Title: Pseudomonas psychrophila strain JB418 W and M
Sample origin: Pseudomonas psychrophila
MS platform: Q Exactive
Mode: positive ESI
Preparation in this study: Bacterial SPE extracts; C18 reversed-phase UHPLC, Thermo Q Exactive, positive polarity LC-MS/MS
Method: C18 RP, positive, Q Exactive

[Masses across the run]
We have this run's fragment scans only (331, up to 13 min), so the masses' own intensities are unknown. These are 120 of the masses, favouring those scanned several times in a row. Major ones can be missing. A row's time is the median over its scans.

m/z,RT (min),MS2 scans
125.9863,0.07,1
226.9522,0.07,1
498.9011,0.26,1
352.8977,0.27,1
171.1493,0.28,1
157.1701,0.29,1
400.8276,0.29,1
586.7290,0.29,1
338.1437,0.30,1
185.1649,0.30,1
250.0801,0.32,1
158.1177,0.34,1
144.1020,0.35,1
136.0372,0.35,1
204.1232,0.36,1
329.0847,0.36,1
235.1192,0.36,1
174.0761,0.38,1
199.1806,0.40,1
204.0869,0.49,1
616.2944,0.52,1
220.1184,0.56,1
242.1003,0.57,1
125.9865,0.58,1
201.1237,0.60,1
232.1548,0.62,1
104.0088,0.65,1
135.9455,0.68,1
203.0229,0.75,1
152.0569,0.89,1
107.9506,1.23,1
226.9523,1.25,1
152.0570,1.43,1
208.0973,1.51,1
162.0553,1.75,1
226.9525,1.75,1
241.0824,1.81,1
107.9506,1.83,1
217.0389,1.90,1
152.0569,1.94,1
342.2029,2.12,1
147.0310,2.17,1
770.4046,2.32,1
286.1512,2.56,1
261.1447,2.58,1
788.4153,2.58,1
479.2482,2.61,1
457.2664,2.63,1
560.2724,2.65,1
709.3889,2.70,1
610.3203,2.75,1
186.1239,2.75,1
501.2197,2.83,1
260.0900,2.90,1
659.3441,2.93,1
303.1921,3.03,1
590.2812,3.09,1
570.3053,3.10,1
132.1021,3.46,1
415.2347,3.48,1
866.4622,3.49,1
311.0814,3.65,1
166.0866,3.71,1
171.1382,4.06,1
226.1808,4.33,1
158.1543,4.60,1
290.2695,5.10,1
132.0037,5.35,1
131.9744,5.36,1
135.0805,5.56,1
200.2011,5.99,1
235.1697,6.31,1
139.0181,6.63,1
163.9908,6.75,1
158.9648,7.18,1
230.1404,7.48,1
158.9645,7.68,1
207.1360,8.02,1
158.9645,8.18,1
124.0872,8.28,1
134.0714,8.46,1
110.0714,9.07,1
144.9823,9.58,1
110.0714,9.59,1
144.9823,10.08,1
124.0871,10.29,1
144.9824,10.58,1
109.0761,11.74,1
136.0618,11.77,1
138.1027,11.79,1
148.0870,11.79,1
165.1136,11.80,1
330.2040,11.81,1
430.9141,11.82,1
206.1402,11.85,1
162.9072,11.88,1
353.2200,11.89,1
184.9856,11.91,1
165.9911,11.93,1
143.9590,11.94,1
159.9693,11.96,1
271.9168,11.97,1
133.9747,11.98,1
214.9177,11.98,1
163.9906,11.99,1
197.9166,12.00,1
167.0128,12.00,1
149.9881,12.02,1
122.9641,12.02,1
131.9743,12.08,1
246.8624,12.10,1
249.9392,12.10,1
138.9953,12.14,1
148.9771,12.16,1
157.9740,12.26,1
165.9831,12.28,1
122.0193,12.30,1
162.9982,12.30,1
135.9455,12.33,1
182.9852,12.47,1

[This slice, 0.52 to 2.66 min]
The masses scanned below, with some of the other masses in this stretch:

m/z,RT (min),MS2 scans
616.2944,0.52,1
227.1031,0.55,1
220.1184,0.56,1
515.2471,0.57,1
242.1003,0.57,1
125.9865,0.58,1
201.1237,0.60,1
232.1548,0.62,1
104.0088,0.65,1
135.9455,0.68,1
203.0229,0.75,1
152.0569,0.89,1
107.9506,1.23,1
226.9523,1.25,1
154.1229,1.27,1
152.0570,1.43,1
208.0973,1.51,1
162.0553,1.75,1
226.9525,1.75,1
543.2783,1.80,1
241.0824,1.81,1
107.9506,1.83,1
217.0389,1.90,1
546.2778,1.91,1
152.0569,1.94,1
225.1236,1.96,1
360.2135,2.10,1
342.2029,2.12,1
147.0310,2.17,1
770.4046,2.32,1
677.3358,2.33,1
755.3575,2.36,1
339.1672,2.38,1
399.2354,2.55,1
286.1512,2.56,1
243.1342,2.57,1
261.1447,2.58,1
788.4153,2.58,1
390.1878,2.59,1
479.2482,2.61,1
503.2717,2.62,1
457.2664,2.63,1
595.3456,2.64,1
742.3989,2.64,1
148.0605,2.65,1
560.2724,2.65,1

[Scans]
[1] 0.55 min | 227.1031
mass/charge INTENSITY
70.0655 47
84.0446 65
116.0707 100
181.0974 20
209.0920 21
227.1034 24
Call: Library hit: PyroGlu-Pro; C10H14N2O4; [M+H]+; O=C1CCC(C(=O)N2CCCC2C(=O)O)N1.
Assigned peaks:
  70.0655 C4H8N+ pyrrolinium (proline/pyrrolidine immonium)
  84.0446 C4H6NO+ (*C1CCC(=O)N1)
  116.0707 C5H10NO2+
  181.0974 C9H13N2O2+ loss of CH2O2
  209.0920 C10H13N2O3+ loss of H2O
  227.1034 C10H15N2O4+ (precursor)

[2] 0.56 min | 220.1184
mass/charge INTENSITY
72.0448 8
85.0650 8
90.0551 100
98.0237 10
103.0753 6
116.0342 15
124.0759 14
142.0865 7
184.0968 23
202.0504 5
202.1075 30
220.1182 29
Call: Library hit: pantothenic acid; C9H17NO5; [M+H]+; CC(C)(CO)C(O)C(=O)NCCC(=O)O.
Assigned peaks:
  72.0448 C3H6NO+
  85.0650 C5H9O+
  90.0551 C3H8NO2+
  98.0237 C4H4NO2+
  103.0753 C5H11O2+ (*C(O)C(C)(C)CO)
  116.0342 C4H6NO3+ (*C(=O)NCCC(=O)O)
  124.0759 C7H10NO+
  142.0865 C7H12NO2+ loss of C2H6O3
  184.0968 C9H14NO3+ loss of 2 H2O
  202.1075 C9H16NO4+ loss of H2O
  220.1182 C9H18NO5+ (precursor)

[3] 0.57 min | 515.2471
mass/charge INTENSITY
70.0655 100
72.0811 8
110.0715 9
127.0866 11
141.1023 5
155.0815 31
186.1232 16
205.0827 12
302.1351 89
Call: C21H35N6O9+; most likely C21H34N6O9 as [M+H]+. No structure assigned. Likely class: Carboxylic acids and derivatives.
Assigned peaks:
  70.0655 C4H8N+
  72.0811 C4H10N+
  110.0715 C5H8N3+
  127.0866 C6H11N2O+
  141.1023 C7H13N2O+
  155.0815 C7H11N2O2+
  186.1232 C8H16N3O2+
  302.1351 C12H20N3O6+
Chance of each structure for C21H34N6O9 [M+H]+:
  CC(C)C(NC(=O)C(N)CC(N)=O)C(=O)N1CCCC1C(=O)NCC(=O)NC(CCC(=O)O)C(=O)O (in silico) (0.21)
  not listed (0.79)

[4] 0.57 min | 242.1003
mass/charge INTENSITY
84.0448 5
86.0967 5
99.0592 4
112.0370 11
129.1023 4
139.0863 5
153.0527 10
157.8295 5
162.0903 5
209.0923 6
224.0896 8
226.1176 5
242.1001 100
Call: Comes out with scan 2, and together they fit one molecule, C9H17NO5, as [M+H]+ there and [M+Na]+ here. [M+Na]+ of C9H17NO5; probably pantothenic acid, CC(C)(CO)C(O)C(=O)NCCC(=O)O or a near isomer.
Assigned peaks:
  84.0448 C4H6NO+
  86.0967 C5H12N+
  112.0370 C3H7NNaO2+
  153.0527 C6H10NaO3+ loss of C3H7NO2
  224.0896 C9H15NNaO4+ loss of H2O
  242.1001 C9H17NNaO5+ (precursor)
Chance of each structure for C9H17NO5 [M+Na]+:
  pantothenic acid, CC(C)(CO)C(O)C(=O)NCCC(=O)O (0.42)
  not listed (0.58)

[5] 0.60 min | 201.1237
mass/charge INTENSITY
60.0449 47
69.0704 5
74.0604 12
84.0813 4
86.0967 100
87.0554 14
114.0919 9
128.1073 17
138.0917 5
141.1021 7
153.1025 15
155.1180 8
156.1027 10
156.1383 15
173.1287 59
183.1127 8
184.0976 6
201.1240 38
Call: Level 3: related to the [M+H]+ ion of Ser-Ile, CCC(C)C(NC(=O)C(N)CO)C(=O)O, with -H2O (-18.0106 Da). That gives C9H17N2O3+. The scaffold is a hypothesis.
Assigned peaks:
  60.0449 C2H6NO+
  69.0704 C5H9+
  74.0604 C3H8NO+
  84.0813 C5H10N+
  86.0967 C5H12N+
  87.0554 C3H7N2O+
  114.0919 C6H12NO+ loss of C3H5NO2
  128.1073 C7H14NO+ loss of C2H3NO2
  155.1180 C8H15N2O+ loss of CH2O2
  173.1287 C8H17N2O2+ loss of CO
  183.1127 C9H15N2O2+ loss of H2O
  184.0976 C9H14NO3+ loss of NH3
  201.1240 C9H17N2O3+ (precursor)

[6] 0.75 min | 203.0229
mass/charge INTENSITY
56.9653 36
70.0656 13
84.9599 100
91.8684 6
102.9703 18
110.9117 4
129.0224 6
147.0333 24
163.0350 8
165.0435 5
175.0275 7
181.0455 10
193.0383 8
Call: Reads as calcium adduct ion (CaC6H11O5+).

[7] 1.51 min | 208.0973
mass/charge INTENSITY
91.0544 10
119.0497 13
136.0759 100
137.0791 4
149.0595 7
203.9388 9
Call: The ion is C11H14NO3+.
Assigned peaks:
  91.0544 C7H7+
  119.0497 C8H7O+ loss of C3H7NO2
  136.0759 C8H10NO+ loss of C3H4O2
  149.0595 C9H9O2+ loss of C2H5NO

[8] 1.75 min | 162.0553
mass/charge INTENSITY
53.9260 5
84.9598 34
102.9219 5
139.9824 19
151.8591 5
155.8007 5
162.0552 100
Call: The ion is C9H8NO2+. This scan alone may not settle the call.

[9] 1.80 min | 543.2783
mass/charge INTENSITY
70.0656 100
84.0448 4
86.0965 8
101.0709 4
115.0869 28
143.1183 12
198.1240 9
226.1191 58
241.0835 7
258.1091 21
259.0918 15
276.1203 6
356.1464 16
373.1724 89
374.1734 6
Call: C23H39N6O9+; most likely C23H38N6O9 as [M+H]+. No structure assigned.
Assigned peaks:
  70.0656 C4H8N+
  84.0448 C4H6NO+
  86.0965 C5H12N+
  101.0709 C4H9N2O+
  115.0869 C5H11N2O+
  143.1183 C7H15N2O+
  198.1240 C9H16N3O2+
  226.1191 C10H16N3O3+
  241.0835 C11H9N6O+
  258.1091 C10H16N3O5+
  356.1464 C15H22N3O7+
  373.1724 C15H25N4O7+
Chance of each structure for C23H38N6O9 [M+H]+:
  CCC(C)C(NC(=O)CN)C(=O)N1CCCC1C(=O)NC(CCC(N)=O)C(=O)NC(CCC(=O)O)C(=O)O (in silico) (0.10)
  CC(C)CC(NC(=O)CN)C(=O)N1CCCC1C(=O)NC(CCC(N)=O)C(=O)NC(CCC(=O)O)C(=O)O (in silico) (0.07)
  not listed (0.83)

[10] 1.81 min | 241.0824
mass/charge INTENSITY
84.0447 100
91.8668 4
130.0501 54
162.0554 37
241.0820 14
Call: C10H13N2O5+; most likely C10H12N2O5 as [M+H]+. No structure assigned.
Assigned peaks:
  84.0447 C4H6NO+
  130.0501 C5H8NO3+
  162.0554 C9H8NO2+ loss of CH5NO3
  241.0820 C10H13N2O5+ (precursor)

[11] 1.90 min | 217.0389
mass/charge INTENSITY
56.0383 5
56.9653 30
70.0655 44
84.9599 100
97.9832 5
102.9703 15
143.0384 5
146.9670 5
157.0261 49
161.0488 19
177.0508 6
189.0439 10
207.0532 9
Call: Reads as calcium adduct ion (CaC8H12NO2Na+).

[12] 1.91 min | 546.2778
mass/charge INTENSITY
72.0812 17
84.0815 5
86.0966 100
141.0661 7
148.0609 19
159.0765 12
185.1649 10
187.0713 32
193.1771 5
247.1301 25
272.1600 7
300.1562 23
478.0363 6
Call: C23H40N5O10+; most likely C23H39N5O10 as [M+H]+. No structure assigned. Likely class: Carboxylic acids and derivatives.
Assigned peaks:
  72.0812 C4H10N+
  84.0815 C5H10N+
  86.0966 C5H12N+
  141.0661 C6H9N2O2+
  148.0609 C5H10NO4+
  159.0765 C6H11N2O3+
  185.1649 C10H21N2O+
  187.0713 C7H11N2O4+
  272.1600 C12H22N3O4+
  300.1562 C13H22N3O5+
Chance of each structure for C23H39N5O10 [M+H]+:
  CCC(C)C(NC(=O)C(CCC(=O)O)NC(=O)CN)C(=O)NC(C(=O)NC(CCC(=O)O)C(=O)O)C(C)C (in silico) (0.13)
  not listed (0.87)

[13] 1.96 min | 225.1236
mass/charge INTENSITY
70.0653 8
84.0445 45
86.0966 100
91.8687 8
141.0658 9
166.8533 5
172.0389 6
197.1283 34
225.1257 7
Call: The ion is C11H17N2O3+. Likely class: Carboxylic acids and derivatives.
Assigned peaks:
  70.0653 C4H8N+
  84.0445 C4H6NO+
  86.0966 C5H12N+
  141.0658 C6H9N2O2+ loss of C5H8O
  197.1283 C10H17N2O2+ loss of CO
  225.1257 C11H17N2O3+ (precursor)
Chance of each structure:
  Pyroglutamylleucine, CC(C)CC(NC(=O)C1CCC(=O)N1)C(=O)O as [M+H-H2O]+ (0.14)
  CC(C)CC1NC(=O)C(CCC(=O)O)NC1=O as [M+H-H2O]+ (0.13)
  CC(C)CC1NC(=O)C2CC(=O)CN2C1=O as [M+H]+ (in silico) (0.03)
  not listed (0.70)

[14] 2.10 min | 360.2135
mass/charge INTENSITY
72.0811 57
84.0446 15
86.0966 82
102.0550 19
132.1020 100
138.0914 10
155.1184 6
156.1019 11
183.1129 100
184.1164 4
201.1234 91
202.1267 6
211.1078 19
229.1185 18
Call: [M+H]+ of C16H29N3O6; a weak lead is Glu-Val-Leu, CC(C)CC(NC(=O)C(NC(=O)C(N)CCC(=O)O)C(C)C)C(=O)O or something close to it. Likely class: Carboxylic acids and derivatives.
Assigned peaks:
  72.0811 C4H10N+
  84.0446 C4H6NO+
  86.0966 C5H12N+
  102.0550 C4H8NO2+
  132.1020 C6H14NO2+
  138.0914 C8H12NO+
  155.1184 C8H15N2O+
  156.1019 C8H14NO2+
  183.1129 C9H15N2O2+
  201.1234 C9H17N2O3+
  211.1078 C10H15N2O3+
  229.1185 C10H17N2O4+
Chance of each structure for C16H29N3O6 [M+H]+:
  Glu-Val-Leu, CC(C)CC(NC(=O)C(NC(=O)C(N)CCC(=O)O)C(C)C)C(=O)O (0.36)
  Glu-Val-Ile, CCC(C)C(NC(=O)C(NC(=O)C(N)CCC(=O)O)C(C)C)C(=O)O (0.05)
  not listed (0.59)

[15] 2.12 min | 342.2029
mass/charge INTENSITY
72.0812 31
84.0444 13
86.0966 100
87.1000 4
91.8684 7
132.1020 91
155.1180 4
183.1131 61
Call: Elutes with scan 14, and the two masses fit one molecule, C16H29N3O6, as [M+H]+ there and [M+H-H2O]+ here. So this ion is probably C16H28N3O5+.
Assigned peaks:
  72.0812 C4H10N+
  84.0444 C4H6NO+
  86.0966 C5H12N+
  132.1020 C6H14NO2+
  155.1180 C8H15N2O+
  183.1131 C9H15N2O2+
Chance of each structure for C16H27N3O5 [M+H]+:
  CC(C)CC(NC(=O)C(NC(=O)C1CCC(=O)N1)C(C)C)C(=O)O (in silico) (0.09)
  CCC(C)C(NC(=O)C(NC(=O)C1CCC(=O)N1)C(C)C)C(=O)O (in silico) (0.04)
  not listed (0.87)

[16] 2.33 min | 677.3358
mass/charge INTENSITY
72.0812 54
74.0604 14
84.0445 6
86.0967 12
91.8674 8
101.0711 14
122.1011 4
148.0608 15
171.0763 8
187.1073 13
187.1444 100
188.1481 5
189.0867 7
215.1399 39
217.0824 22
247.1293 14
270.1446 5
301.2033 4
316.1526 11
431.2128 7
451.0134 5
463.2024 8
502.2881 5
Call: C28H49N6O13+; most likely C28H48N6O13 as [M+H]+. No structure assigned.
Assigned peaks:
  72.0812 C4H10N+
  74.0604 C3H8NO+
  84.0445 C4H6NO+
  86.0967 C5H12N+
  101.0711 C4H9N2O+
  148.0608 C5H10NO4+
  171.0763 C7H11N2O3+
  187.1073 C8H15N2O3+
  187.1444 C9H19N2O2+
  189.0867 C7H13N2O4+
  215.1399 C10H19N2O3+
  217.0824 C8H13N2O5+
  247.1293 C10H19N2O5+
  270.1446 C12H20N3O4+
  301.2033 C17H25N4O+
  463.2024 C18H31N4O10+

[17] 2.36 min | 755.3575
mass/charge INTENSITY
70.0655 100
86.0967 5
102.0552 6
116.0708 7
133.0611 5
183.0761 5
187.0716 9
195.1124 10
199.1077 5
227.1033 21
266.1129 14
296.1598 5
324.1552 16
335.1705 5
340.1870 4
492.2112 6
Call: C32H51N8O13+; most likely C32H50N8O13 as [M+H]+. No structure assigned.
Assigned peaks:
  70.0655 C4H8N+
  86.0967 C5H12N+
  102.0552 C4H8NO2+
  116.0708 C5H10NO2+
  133.0611 C4H9N2O3+
  183.0761 C8H11N2O3+
  187.0716 C7H11N2O4+
  195.1124 C10H15N2O2+
  199.1077 C9H15N2O3+
  324.1552 C15H22N3O5+
  340.1870 C16H26N3O5+

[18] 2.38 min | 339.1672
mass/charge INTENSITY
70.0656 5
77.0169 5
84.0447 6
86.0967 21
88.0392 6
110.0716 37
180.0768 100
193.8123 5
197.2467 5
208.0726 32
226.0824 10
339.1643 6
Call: C15H23N4O5+; most likely C15H22N4O5 as [M+H]+. No structure assigned.
Assigned peaks:
  70.0656 C4H8N+
  84.0447 C4H6NO+
  86.0967 C5H12N+
  88.0392 C3H6NO2+
  110.0716 C5H8N3+
  180.0768 C8H10N3O2+
  208.0726 C9H10N3O3+
  226.0824 C9H12N3O4+
  339.1643 C15H23N4O5+ (precursor)

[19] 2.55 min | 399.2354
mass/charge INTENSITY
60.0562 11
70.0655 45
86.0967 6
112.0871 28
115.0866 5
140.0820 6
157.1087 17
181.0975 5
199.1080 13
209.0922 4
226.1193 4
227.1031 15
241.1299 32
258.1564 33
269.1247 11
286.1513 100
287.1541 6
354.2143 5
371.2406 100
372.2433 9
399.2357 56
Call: Ion formula probably C17H31N6O5+.
Assigned peaks:
  70.0655 C4H8N+
  86.0967 C5H12N+
  112.0871 C5H10N3+
  115.0866 C5H11N2O+
  140.0820 C6H10N3O+
  157.1087 C6H13N4O+
  181.0975 C9H13N2O2+
  199.1080 C9H15N2O3+
  209.0922 C10H13N2O3+
  226.1193 C10H16N3O3+
  227.1031 C10H15N2O4+
  241.1299 C10H17N4O3+
  258.1564 C10H20N5O3+
  269.1247 C11H17N4O4+
  286.1513 C11H20N5O4+
  354.2143 C16H28N5O4+ loss of CH3NO
  371.2406 C16H31N6O4+ loss of CO
  399.2357 C17H31N6O5+ (precursor)

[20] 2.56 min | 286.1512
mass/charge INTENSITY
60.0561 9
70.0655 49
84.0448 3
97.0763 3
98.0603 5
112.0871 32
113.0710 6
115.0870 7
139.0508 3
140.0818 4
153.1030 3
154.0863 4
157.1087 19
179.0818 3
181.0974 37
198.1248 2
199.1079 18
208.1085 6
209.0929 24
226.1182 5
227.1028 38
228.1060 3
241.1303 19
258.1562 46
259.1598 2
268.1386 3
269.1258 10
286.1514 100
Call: The ion is C11H20N5O4+.
Assigned peaks:
  70.0655 C4H8N+
  84.0448 C4H6NO+
  97.0763 C5H9N2+
  98.0603 C5H8NO+
  112.0871 C5H10N3+
  113.0710 C5H9N2O+
  115.0870 C5H11N2O+
  139.0508 C6H7N2O2+
  140.0818 C6H10N3O+
  153.1030 C8H13N2O+
  154.0863 C8H12NO2+
  157.1087 C6H13N4O+
  179.0818 C9H11N2O2+
  181.0974 C9H13N2O2+
  198.1248 C9H16N3O2+ loss of C2H4N2O2
  199.1079 C9H15N2O3+ loss of C2H5N3O
  208.1085 C10H14N3O2+ loss of CH6N2O2
  209.0929 C10H13N2O3+ loss of CH7N3O
  226.1182 C10H16N3O3+ loss of CH4N2O
  227.1028 C10H15N2O4+ loss of CH5N3
  241.1303 C10H17N4O3+ loss of CH3NO
  258.1562 C10H20N5O3+ loss of CO
  286.1514 C11H20N5O4+ (precursor)

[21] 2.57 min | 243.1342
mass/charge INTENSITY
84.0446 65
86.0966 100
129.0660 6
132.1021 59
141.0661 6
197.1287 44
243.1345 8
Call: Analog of Pyroglutamylvaline (CC(C)C(NC(=O)C1CCC(=O)N1)C(=O)O); mass difference +14.0157, +CH2. Formula C11H18N2O4, [M+H]+. Reads as one more CH2 (methylated form or homolog). Treat the relationship as a lead only.
Assigned peaks:
  84.0446 C4H6NO+
  86.0966 C5H12N+
  129.0660 C5H9N2O2+
  132.1021 C6H14NO2+
  197.1287 C10H17N2O2+ loss of CH2O2
  243.1345 C11H19N2O4+ (precursor)

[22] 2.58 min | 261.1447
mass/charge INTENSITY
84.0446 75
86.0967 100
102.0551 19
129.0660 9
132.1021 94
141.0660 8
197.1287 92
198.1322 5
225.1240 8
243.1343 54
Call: C11H21N2O5+; most likely C11H20N2O5 as [M+H]+. No structure assigned. Likely class: Carboxylic acids and derivatives.
Assigned peaks:
  84.0446 C4H6NO+
  86.0967 C5H12N+
  102.0551 C4H8NO2+
  129.0660 C5H9N2O2+
  132.1021 C6H14NO2+
  141.0660 C6H9N2O2+
  197.1287 C10H17N2O2+ loss of CH2O2 + H2O
  225.1240 C11H17N2O3+ loss of 2 H2O
  243.1343 C11H19N2O4+ loss of H2O
Chance of each structure for C11H20N2O5 [M+H]+:
  glutamylisoleucine, CCC(C)C(NC(=O)C(N)CCC(=O)O)C(=O)O (0.43)
  Glu-Leu, CC(C)CC(NC(=O)C(N)CCC(=O)O)C(=O)O (0.03)
  gamma-Glu-Ile, CCC(C)C(NC(=O)CCC(N)C(=O)O)C(=O)O (0.03)
  not listed (0.51)

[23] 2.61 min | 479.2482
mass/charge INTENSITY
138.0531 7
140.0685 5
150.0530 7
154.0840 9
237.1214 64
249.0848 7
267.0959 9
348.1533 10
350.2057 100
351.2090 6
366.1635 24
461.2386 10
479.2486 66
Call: C21H36N4NaO7+; most likely C21H36N4O7 as [M+Na]+. No structure assigned.
Assigned peaks:
  138.0531 C5H9NNaO2+
  140.0685 C5H11NNaO2+
  150.0530 C6H9NNaO2+
  154.0840 C6H13NNaO2+
  237.1214 C10H18N2NaO3+
  249.0848 C10H14N2NaO4+
  267.0959 C10H16N2NaO5+
  348.1533 C15H23N3NaO5+
  350.2057 C16H29N3NaO4+
  366.1635 C15H25N3NaO6+
  461.2386 C21H34N4NaO6+ loss of H2O
  479.2486 C21H36N4NaO7+ (precursor)

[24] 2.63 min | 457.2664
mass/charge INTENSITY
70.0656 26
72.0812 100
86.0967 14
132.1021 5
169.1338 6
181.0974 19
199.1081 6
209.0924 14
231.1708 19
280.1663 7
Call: Comes out with scan 23, and the two masses fit one molecule, C21H36N4O7, as [M+Na]+ there and [M+H]+ here. That would make the ion C21H37N4O7+.
Assigned peaks:
  70.0656 C4H8N+
  72.0812 C4H10N+
  86.0967 C5H12N+
  132.1021 C6H14NO2+
  169.1338 C9H17N2O+
  181.0974 C9H13N2O2+
  199.1081 C9H15N2O3+
  209.0924 C10H13N2O3+
  231.1708 C11H23N2O3+
  280.1663 C14H22N3O3+
Chance of each structure for C21H36N4O7 [M+H]+:
  CC(C)CC(NC(=O)C(NC(=O)C1CCCN1C(=O)C(N)CCC(=O)O)C(C)C)C(=O)O (in silico) (0.13)
  CCC(C)C(NC(=O)C(NC(=O)C1CCCN1C(=O)C(N)CCC(=O)O)C(C)C)C(=O)O (in silico) (0.06)
  not listed (0.81)

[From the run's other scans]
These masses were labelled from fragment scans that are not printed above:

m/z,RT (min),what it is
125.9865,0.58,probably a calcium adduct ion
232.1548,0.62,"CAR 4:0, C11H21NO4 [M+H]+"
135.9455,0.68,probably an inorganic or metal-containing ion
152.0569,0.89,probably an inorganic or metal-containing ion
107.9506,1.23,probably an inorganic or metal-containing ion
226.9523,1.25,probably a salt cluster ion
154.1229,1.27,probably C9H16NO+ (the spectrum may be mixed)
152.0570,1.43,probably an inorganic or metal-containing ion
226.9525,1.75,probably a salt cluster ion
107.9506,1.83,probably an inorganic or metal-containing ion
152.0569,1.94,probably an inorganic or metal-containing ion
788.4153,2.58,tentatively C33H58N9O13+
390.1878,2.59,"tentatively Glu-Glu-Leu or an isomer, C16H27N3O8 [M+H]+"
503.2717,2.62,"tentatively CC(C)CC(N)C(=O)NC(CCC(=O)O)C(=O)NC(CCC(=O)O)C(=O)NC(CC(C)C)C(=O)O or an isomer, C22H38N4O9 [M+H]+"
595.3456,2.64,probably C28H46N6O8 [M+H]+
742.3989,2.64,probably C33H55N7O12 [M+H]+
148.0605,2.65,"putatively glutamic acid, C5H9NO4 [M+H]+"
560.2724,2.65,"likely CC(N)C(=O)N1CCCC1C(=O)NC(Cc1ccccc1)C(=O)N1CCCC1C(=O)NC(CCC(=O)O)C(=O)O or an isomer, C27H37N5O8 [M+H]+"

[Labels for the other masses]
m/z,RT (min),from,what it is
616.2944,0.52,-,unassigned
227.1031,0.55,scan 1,"putatively PyroGlu-Pro, C10H14N2O4 [M+H]+"
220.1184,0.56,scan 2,"putatively pantothenic acid, C9H17NO5 [M+H]+"
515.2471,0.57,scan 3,probably C21H34N6O9 [M+H]+
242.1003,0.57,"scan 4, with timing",probably [M+Na]+ of the molecule that gives 220.1184 (putatively pantothenic acid)
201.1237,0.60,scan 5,C9H17N2O3+
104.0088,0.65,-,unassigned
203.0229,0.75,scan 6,probably a calcium adduct ion
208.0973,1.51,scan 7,C11H14NO3+
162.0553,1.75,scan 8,probably C9H8NO2+
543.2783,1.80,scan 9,probably C23H38N6O9 [M+H]+
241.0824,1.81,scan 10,probably C10H12N2O5 [M+H]+
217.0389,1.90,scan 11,probably a calcium adduct ion
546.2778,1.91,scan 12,probably C23H39N5O10 [M+H]+
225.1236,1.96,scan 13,C11H17N2O3+
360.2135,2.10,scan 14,"tentatively Glu-Val-Leu or an isomer, C16H29N3O6 [M+H]+"
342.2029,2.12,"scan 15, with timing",probably [M+H-H2O]+ of the molecule that gives 360.2135 (tentatively Glu-Val-Leu or an isomer)
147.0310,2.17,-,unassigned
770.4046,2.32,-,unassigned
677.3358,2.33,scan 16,probably C28H48N6O13 [M+H]+
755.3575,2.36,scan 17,probably C32H50N8O13 [M+H]+
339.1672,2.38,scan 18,probably C15H22N4O5 [M+H]+
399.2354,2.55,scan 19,tentatively C17H31N6O5+
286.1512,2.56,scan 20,C11H20N5O4+
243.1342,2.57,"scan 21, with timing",probably [M+H-H2O]+ of the molecule that gives 261.1447 (C11H20N2O5)
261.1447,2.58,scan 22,probably C11H20N2O5 [M+H]+
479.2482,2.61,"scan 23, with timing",probably [M+Na]+ of the molecule that gives 457.2664 (C21H36N4O7)
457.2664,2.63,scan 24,probably C21H36N4O7 [M+H]+

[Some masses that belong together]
- At 0.56 min, 2 masses probably come from one molecule, putatively pantothenic acid (C9H17NO5): 220.1184 [M+H]+ and 242.1003 [M+Na]+.
- At 2.10 min, 2 masses probably come from one molecule, tentatively Glu-Val-Leu or an isomer (C16H29N3O6): 360.2135 [M+H]+ and 342.2029 [M+H-H2O]+.
- At 2.58 min, 2 masses probably come from one molecule, C11H20N2O5: 261.1447 [M+H]+ and 243.1342 [M+H-H2O]+.
- At 2.63 min, 2 masses probably come from one molecule, C21H36N4O7: 457.2664 [M+H]+ and 479.2482 [M+Na]+.